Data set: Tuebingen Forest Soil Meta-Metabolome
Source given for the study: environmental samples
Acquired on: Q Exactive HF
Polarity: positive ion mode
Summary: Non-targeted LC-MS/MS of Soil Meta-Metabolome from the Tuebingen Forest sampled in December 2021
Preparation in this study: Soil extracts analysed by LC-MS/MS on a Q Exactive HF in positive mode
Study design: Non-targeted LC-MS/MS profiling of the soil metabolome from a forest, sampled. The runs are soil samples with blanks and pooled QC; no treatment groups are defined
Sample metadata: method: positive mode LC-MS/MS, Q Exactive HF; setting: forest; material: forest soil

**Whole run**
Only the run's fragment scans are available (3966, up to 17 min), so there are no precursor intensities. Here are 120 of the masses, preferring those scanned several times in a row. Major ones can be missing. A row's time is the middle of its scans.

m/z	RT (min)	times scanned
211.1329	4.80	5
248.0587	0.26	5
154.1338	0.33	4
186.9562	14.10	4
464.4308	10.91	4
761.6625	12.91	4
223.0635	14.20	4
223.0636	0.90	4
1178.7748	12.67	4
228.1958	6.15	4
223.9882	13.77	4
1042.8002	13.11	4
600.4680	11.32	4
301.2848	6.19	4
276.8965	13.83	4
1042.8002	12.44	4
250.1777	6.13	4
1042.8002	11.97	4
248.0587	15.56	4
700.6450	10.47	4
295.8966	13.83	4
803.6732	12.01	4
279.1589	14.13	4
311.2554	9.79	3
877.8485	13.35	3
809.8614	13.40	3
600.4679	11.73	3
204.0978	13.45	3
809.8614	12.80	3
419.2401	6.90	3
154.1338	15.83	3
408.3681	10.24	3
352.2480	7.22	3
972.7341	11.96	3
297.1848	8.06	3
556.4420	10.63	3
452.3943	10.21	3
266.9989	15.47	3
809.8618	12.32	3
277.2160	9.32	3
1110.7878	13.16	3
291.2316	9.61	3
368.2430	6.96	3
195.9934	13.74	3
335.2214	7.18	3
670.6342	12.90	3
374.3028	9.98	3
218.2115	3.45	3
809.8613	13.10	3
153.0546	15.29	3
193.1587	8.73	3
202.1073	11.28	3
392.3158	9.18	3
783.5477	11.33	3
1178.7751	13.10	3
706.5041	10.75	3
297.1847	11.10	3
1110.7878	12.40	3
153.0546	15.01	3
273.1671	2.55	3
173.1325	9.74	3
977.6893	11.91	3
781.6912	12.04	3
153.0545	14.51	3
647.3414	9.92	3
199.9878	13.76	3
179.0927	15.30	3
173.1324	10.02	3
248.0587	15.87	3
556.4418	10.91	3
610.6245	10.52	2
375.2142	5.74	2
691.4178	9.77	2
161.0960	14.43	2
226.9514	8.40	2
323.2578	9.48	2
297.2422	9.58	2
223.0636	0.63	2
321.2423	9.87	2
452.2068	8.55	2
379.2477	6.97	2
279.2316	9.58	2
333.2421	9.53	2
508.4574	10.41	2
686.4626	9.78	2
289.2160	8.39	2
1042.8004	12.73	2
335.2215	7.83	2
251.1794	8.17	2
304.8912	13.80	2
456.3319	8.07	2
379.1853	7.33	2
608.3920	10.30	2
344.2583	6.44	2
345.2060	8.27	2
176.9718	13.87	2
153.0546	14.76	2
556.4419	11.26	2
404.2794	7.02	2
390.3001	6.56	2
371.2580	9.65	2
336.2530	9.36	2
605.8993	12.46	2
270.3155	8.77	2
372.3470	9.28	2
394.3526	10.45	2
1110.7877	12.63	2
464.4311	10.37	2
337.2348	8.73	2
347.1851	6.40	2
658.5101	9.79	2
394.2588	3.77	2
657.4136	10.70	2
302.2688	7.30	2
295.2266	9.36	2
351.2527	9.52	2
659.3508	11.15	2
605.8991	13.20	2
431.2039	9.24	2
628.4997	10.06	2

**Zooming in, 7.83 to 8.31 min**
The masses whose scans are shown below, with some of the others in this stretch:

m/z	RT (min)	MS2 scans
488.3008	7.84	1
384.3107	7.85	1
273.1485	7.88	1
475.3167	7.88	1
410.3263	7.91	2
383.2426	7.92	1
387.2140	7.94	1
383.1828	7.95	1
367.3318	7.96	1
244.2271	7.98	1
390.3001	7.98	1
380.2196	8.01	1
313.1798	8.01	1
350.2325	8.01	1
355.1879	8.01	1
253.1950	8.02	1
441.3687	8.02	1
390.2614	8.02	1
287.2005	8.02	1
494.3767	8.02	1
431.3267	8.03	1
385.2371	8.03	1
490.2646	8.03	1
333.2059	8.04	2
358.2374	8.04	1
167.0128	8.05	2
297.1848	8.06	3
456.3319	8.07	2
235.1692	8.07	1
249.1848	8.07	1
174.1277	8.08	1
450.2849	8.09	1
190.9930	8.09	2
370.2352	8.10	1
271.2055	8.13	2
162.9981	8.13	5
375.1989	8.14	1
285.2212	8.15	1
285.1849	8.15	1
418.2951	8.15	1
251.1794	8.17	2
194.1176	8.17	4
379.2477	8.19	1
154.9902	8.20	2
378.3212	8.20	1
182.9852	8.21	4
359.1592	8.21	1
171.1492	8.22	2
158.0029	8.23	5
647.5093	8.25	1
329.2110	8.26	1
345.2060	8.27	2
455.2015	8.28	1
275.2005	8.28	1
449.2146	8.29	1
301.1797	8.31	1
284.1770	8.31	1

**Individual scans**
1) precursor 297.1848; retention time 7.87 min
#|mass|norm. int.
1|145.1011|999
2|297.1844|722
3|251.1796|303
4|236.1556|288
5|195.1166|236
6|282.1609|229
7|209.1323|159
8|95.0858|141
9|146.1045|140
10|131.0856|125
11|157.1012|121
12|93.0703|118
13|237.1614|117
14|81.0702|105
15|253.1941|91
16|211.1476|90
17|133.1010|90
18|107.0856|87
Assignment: The ion is C20H25O2+.
Annotated peaks:
81.0702 C6H9+
93.0703 C7H9+
95.0858 C7H11+
107.0856 C8H11+
131.0856 C10H11+
133.1010 C10H13+
145.1011 C11H13+
157.1012 C12H13+
195.1166 C15H15+
209.1323 C16H17+
211.1476 C16H19+
236.1556 C18H20+•
251.1796 C19H23+
297.1844 C20H25O2+ precursor

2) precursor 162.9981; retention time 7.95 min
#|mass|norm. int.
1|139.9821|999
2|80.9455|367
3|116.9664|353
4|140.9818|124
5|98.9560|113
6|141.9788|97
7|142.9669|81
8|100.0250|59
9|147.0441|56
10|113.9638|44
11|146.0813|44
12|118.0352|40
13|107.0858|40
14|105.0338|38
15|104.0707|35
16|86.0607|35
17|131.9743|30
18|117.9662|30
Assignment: Reads as inorganic or metal-containing ion.

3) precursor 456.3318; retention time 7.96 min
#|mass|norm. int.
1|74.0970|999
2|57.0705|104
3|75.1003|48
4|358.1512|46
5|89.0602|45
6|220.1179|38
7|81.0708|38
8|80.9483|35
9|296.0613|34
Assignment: Best ion formula, uncertain: C25H46NO6+. Another ion of the same compound would help confirm this.
Annotated peaks:
57.0705 C4H9+
74.0970 C4H12N+

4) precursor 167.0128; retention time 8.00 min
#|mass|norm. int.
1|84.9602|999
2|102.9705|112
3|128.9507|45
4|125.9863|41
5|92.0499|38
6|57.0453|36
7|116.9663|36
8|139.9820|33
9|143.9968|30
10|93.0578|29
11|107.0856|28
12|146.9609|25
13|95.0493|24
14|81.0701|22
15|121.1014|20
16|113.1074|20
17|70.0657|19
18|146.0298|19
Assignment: Reads as inorganic or metal-containing ion.

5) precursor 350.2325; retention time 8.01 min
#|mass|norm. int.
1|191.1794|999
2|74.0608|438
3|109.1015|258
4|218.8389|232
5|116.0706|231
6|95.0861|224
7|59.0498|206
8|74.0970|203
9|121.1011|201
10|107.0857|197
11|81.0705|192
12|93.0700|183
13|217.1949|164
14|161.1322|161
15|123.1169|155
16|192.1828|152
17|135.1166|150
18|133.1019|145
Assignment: The ion is C20H32NO4+.
Annotated peaks:
59.0498 C3H7O+
81.0705 C6H9+
93.0700 C7H9+
95.0861 C7H11+
107.0857 C8H11+
109.1015 C8H13+
121.1011 C9H13+
123.1169 C9H15+
133.1019 C10H13+
135.1166 C10H15+
161.1322 C12H17+
191.1794 C14H23+
217.1949 C16H25+

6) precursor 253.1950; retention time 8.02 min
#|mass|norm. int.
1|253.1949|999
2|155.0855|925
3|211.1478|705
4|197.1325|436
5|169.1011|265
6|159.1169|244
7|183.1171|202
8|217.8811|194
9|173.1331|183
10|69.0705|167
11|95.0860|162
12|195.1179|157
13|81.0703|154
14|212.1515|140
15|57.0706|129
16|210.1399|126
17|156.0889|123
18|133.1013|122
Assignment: The ion is C19H25+.
Annotated peaks:
57.0706 C4H9+
69.0705 C5H9+
81.0703 C6H9+
95.0860 C7H11+
133.1013 C10H13+
155.0855 C12H11+
159.1169 C12H15+
169.1011 C13H13+
173.1331 C13H17+
183.1171 C14H15+
195.1179 C15H15+
197.1325 C15H17+
210.1399 C16H18+•
211.1478 C16H19+
253.1949 C19H25+ precursor

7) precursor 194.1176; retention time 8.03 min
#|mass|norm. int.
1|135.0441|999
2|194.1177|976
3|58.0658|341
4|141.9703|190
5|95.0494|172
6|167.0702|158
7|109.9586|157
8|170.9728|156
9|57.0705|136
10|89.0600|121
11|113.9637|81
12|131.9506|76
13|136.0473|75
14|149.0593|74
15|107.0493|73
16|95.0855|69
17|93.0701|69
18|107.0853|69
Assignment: C11H16NO2+; most likely C11H15NO2 as [M+H]+. No structure assigned.
Annotated peaks:
57.0705 C4H9+
58.0658 C3H8N+
93.0701 C7H9+
95.0494 C6H7O+
95.0855 C7H11+
107.0493 C7H7O+
107.0853 C8H11+
135.0441 C8H7O2+
149.0593 C9H9O2+
194.1177 C11H16NO2+ precursor

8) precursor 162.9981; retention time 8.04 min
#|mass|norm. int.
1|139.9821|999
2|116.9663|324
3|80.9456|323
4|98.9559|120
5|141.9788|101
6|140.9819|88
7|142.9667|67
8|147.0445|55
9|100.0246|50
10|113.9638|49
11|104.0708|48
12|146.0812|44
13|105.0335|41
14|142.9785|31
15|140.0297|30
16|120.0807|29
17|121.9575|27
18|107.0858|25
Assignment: Reads as inorganic or metal-containing ion.

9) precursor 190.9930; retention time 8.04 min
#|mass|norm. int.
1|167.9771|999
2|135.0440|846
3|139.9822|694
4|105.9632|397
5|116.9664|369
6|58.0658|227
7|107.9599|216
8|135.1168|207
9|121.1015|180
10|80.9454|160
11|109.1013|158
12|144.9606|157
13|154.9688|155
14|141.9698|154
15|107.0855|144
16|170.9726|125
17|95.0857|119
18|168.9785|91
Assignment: Reads as inorganic or metal-containing ion.

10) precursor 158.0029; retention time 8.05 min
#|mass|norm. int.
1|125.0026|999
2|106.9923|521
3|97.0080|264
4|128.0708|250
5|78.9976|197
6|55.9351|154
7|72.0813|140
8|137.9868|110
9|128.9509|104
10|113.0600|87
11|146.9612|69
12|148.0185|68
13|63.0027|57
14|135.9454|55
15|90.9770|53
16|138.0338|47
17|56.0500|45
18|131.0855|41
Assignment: Unknown.

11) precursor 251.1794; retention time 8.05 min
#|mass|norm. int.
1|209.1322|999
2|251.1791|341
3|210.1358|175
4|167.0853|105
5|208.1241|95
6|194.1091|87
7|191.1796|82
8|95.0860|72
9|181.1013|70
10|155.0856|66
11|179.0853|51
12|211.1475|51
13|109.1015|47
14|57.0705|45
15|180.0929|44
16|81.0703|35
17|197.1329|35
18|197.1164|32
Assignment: The ion is C19H23+.
Annotated peaks:
57.0705 C4H9+
95.0860 C7H11+
109.1015 C8H13+
155.0856 C12H11+
167.0853 C13H11+
179.0853 C14H11+
181.1013 C14H13+
209.1322 C16H17+
211.1475 C16H19+
251.1791 C19H23+ precursor

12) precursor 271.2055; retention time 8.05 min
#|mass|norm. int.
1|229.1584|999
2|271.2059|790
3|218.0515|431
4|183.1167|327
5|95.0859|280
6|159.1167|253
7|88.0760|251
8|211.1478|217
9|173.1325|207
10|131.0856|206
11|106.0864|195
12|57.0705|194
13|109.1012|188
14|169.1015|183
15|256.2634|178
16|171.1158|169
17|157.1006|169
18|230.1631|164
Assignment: Losses from the precursor: C3H6 to 229.1584. Low-mass fragments fit 173.1325 C13H17+, 169.1015 C13H13+, 159.1167 C12H15+, 131.0856 C10H11+, 109.1012 C8H13+, 95.0859 C7H11+.

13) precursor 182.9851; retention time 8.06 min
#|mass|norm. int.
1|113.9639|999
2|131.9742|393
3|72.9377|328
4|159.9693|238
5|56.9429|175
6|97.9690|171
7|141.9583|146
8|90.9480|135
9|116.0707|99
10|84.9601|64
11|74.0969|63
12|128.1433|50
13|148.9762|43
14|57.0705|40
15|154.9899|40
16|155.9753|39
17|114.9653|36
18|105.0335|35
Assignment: Reads as inorganic or metal-containing ion.

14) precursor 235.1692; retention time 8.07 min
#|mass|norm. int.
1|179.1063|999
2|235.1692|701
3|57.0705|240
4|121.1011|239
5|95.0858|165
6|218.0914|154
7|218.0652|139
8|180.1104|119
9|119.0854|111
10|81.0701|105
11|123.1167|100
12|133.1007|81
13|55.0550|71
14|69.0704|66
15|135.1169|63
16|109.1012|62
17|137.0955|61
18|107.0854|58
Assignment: C15H23O2+; most likely C15H22O2 as [M+H]+. No structure assigned.
Annotated peaks:
55.0550 C4H7+
57.0705 C4H9+
69.0704 C5H9+
81.0701 C6H9+
95.0858 C7H11+
107.0854 C8H11+
109.1012 C8H13+
119.0854 C9H11+
121.1011 C9H13+
123.1167 C9H15+
133.1007 C10H13+
135.1169 C10H15+
137.0955 C9H13O+
179.1063 C11H15O2+
235.1692 C15H23O2+ precursor
Chance of each structure for C15H22O2 [M+H]+:
3,5-Ditert-butyl-4-hydroxybenzaldehyde, CC(C)(C)c1cc(C=O)cc(C(C)(C)C)c1O: 0.46
not listed: 0.54

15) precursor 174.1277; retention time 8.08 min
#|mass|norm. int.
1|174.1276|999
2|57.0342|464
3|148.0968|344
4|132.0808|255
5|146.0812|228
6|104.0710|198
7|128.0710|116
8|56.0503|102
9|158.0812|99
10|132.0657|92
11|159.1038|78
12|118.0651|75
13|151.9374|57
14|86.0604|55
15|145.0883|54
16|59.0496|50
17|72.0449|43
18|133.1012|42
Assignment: Best ion formula, uncertain: C12H16N+.

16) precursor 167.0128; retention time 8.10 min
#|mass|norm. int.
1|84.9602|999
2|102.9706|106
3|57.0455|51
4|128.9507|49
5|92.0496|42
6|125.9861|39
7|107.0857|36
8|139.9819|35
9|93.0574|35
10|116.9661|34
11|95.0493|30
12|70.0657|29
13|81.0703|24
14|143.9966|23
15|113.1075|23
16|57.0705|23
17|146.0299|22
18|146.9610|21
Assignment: Reads as inorganic or metal-containing ion. This scan alone may not settle the call.

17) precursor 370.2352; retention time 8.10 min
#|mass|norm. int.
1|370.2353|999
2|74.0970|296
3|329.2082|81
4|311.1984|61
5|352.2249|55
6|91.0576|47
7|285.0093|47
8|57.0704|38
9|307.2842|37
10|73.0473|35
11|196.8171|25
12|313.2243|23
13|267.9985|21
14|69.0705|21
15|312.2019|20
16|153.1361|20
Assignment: Losses from the precursor: H2O to 352.2249. Low-mass fragments fit 74.0970 C4H12N+, 57.0704 C4H9+.

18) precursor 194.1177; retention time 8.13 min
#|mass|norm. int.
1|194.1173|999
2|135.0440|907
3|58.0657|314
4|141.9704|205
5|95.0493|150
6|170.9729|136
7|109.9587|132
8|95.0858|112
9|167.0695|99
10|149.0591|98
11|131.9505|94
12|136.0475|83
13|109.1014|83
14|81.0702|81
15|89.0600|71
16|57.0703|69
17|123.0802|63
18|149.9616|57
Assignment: C11H16NO2+; most likely C11H15NO2 as [M+H]+. No structure assigned.
Annotated peaks:
57.0703 C4H9+
58.0657 C3H8N+
81.0702 C6H9+
95.0493 C6H7O+
95.0858 C7H11+
109.1014 C8H13+
123.0802 C8H11O+
135.0440 C8H7O2+
149.0591 C9H9O2+
194.1173 C11H16NO2+ precursor

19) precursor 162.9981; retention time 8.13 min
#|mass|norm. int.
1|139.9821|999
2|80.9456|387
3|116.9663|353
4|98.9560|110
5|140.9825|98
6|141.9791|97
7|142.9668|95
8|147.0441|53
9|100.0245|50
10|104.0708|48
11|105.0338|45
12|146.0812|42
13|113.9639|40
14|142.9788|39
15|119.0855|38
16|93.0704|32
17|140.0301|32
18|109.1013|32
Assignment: Reads as inorganic or metal-containing ion.

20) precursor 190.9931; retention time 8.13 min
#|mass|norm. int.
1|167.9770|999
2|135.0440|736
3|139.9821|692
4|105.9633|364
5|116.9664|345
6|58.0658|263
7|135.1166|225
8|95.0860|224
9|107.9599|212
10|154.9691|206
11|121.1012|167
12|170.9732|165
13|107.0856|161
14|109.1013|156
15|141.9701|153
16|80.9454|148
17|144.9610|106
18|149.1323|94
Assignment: Reads as inorganic or metal-containing ion.

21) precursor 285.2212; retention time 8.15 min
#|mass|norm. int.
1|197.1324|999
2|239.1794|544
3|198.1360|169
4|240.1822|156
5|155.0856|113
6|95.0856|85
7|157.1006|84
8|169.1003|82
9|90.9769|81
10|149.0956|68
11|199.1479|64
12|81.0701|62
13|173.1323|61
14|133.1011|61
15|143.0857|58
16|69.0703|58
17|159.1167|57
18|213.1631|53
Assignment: The ion is C20H29O+.
Annotated peaks:
69.0703 C5H9+
81.0701 C6H9+
95.0856 C7H11+
133.1011 C10H13+
143.0857 C11H11+
149.0956 C10H13O+
155.0856 C12H11+
157.1006 C12H13+
159.1167 C12H15+
173.1323 C13H17+
197.1324 C15H17+
199.1479 C15H19+
239.1794 C18H23+

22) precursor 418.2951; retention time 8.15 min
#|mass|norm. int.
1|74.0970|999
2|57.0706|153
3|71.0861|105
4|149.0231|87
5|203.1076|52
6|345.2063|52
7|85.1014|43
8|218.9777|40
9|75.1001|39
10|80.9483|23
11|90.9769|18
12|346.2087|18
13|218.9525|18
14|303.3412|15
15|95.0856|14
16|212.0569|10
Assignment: The ion is C25H40NO4+.
Annotated peaks:
57.0706 C4H9+
71.0861 C5H11+
74.0970 C4H12N+
85.1014 C6H13+
149.0231 C8H5O3+
203.1076 C13H15O2+
345.2063 C21H29O4+

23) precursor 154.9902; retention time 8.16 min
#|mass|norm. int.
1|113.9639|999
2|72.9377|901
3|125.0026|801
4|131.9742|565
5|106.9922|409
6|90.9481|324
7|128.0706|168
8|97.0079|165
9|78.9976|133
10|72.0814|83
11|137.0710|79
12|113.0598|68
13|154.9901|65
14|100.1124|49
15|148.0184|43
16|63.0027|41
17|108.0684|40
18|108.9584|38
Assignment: Likely iron adduct ion: FeC4H7N2O+.

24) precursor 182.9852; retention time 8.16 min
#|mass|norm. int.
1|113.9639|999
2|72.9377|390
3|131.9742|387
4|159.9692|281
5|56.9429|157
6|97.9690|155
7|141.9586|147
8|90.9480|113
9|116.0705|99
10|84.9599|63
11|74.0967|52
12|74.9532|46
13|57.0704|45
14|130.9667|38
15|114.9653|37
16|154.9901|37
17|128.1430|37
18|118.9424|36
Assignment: Reads as inorganic or metal-containing ion.

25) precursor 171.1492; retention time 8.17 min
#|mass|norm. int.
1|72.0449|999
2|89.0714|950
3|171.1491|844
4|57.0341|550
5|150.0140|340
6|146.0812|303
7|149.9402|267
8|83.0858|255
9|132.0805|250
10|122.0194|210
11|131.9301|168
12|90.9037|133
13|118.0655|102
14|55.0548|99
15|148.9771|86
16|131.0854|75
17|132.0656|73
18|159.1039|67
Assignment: C9H19N2O+; most likely C9H18N2O as [M+H]+. No structure assigned.
Annotated peaks:
55.0548 C4H7+
57.0341 C3H5O+
72.0449 C3H6NO+
83.0858 C6H11+
89.0714 C3H9N2O+
171.1491 C9H19N2O+ precursor

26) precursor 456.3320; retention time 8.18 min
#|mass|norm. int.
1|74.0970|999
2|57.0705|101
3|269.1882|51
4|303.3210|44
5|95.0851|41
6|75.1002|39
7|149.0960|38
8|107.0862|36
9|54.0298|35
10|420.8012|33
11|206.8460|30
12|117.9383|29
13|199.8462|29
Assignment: Best ion formula, uncertain: C25H46NO6+. Another ion of the same compound would help confirm this.
Annotated peaks:
57.0705 C4H9+
74.0970 C4H12N+
95.0851 C7H11+

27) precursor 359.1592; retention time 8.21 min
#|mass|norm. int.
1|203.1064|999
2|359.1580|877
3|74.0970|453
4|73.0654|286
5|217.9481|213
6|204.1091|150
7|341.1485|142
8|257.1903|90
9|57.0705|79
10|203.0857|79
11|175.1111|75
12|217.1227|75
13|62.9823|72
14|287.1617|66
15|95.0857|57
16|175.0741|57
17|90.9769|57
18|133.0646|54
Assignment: Losses from the precursor: H2O to 341.1485. Low-mass fragments fit 133.0646 C9H9O+, 95.0857 C7H11+, 73.0654 C4H9O+.

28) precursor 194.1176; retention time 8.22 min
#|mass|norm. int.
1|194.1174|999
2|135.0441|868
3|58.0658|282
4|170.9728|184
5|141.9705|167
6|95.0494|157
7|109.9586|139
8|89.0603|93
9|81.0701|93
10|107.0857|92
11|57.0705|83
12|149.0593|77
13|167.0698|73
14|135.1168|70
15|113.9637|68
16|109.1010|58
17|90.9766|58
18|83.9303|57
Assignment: C11H16NO2+; most likely C11H15NO2 as [M+H]+. No structure assigned.
Annotated peaks:
57.0705 C4H9+
58.0658 C3H8N+
81.0701 C6H9+
95.0494 C6H7O+
107.0857 C8H11+
109.1010 C8H13+
135.0441 C8H7O2+
135.1168 C10H15+
149.0593 C9H9O2+
194.1174 C11H16NO2+ precursor

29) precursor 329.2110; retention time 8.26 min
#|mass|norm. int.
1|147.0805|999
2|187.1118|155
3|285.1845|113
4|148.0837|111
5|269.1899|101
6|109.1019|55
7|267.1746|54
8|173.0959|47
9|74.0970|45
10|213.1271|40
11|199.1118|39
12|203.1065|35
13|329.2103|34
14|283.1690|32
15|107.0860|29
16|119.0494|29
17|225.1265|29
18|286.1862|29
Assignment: C21H29O3+; most likely C21H28O3 as [M+H]+. No structure assigned.
Annotated peaks:
109.1019 C8H13+
147.0805 C10H11O+
173.0959 C12H13O+
187.1118 C13H15O+
213.1271 C15H17O+
267.1746 C19H23O+
269.1899 C19H25O+
285.1845 C19H25O2+
329.2103 C21H29O3+ precursor

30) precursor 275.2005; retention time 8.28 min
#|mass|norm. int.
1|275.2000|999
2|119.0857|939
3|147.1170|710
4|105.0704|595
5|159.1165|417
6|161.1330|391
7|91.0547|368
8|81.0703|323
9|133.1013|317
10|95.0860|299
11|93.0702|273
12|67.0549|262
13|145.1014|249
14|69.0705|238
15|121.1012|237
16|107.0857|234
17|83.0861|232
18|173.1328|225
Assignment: The ion is C18H27O2+.
Annotated peaks:
67.0549 C5H7+
69.0705 C5H9+
81.0703 C6H9+
83.0861 C6H11+
91.0547 C7H7+
93.0702 C7H9+
95.0860 C7H11+
105.0704 C8H9+
107.0857 C8H11+
119.0857 C9H11+
121.1012 C9H13+
133.1013 C10H13+
145.1014 C11H13+
147.1170 C11H15+
159.1165 C12H15+
161.1330 C12H17+
173.1328 C13H17+
275.2000 C18H27O2+ precursor

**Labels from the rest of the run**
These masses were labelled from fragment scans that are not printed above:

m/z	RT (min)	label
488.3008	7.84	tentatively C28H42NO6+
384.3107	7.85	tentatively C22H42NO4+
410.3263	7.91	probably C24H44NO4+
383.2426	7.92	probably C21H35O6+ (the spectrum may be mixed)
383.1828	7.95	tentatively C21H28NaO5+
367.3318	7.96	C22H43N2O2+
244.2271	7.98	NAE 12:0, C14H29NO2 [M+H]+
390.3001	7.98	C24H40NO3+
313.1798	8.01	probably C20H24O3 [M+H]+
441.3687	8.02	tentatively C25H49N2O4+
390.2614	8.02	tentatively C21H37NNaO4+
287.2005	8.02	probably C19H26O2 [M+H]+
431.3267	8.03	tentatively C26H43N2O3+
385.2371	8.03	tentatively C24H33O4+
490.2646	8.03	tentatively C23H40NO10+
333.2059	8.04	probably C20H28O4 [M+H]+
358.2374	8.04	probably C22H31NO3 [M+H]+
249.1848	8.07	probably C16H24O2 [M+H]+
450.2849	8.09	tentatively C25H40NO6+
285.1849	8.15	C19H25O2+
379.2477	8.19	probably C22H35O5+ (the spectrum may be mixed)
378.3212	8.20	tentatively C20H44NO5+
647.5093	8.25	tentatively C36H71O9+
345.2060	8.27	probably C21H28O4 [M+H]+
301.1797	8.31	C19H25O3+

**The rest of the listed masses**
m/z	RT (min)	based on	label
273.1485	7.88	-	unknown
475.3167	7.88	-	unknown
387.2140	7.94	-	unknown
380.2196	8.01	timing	probably [M+Na]+ of the molecule that gives 358.2374 (C22H31NO3)
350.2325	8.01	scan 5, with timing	probably [M+NH4]+ of the molecule that gives 333.2059 (C20H28O4)
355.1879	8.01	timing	probably [M+Na]+ of the molecule that gives 333.2059 (C20H28O4)
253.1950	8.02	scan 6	C19H25+
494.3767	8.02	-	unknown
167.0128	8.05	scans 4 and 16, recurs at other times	probably an inorganic or metal-containing ion (perhaps background, or a peak's tail)
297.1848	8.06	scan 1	C20H25O2+
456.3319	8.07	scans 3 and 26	tentatively C25H46NO6+
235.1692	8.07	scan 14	probably C15H22O2 [M+H]+
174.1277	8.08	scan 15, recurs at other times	tentatively C12H16N+ (perhaps background, or a peak's tail)
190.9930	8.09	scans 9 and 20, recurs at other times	probably an inorganic or metal-containing ion (perhaps background, or a peak's tail)
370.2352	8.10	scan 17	unknown
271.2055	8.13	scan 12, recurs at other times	unknown (perhaps background, or a peak's tail)
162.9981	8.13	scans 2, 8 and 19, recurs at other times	probably an inorganic or metal-containing ion (perhaps background, or a peak's tail)
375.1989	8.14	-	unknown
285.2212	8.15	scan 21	C20H29O+
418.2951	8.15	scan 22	C25H40NO4+
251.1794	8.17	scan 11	C19H23+
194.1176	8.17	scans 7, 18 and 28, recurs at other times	probably C11H15NO2 [M+H]+ (perhaps background, or a peak's tail)
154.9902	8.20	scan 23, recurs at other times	probably an iron adduct ion (perhaps background, or a peak's tail)
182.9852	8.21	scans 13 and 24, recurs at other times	probably an inorganic or metal-containing ion (perhaps background, or a peak's tail)
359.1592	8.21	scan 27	unknown
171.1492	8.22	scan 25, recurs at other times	probably C9H18N2O [M+H]+ (perhaps background, or a peak's tail)
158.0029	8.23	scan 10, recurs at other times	unknown (perhaps background, or a peak's tail)
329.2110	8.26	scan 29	probably C21H28O3 [M+H]+
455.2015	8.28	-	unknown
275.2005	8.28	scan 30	C18H27O2+
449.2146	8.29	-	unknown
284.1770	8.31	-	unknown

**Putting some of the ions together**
- At 8.04 min, 3 masses probably come from one molecule, C20H28O4: 333.2059 [M+H]+, 355.1879 [M+Na]+ and 350.2325 [M+NH4]+.
- At 8.04 min, 2 masses probably come from one molecule, C22H31NO3: 358.2374 [M+H]+ and 380.2196 [M+Na]+.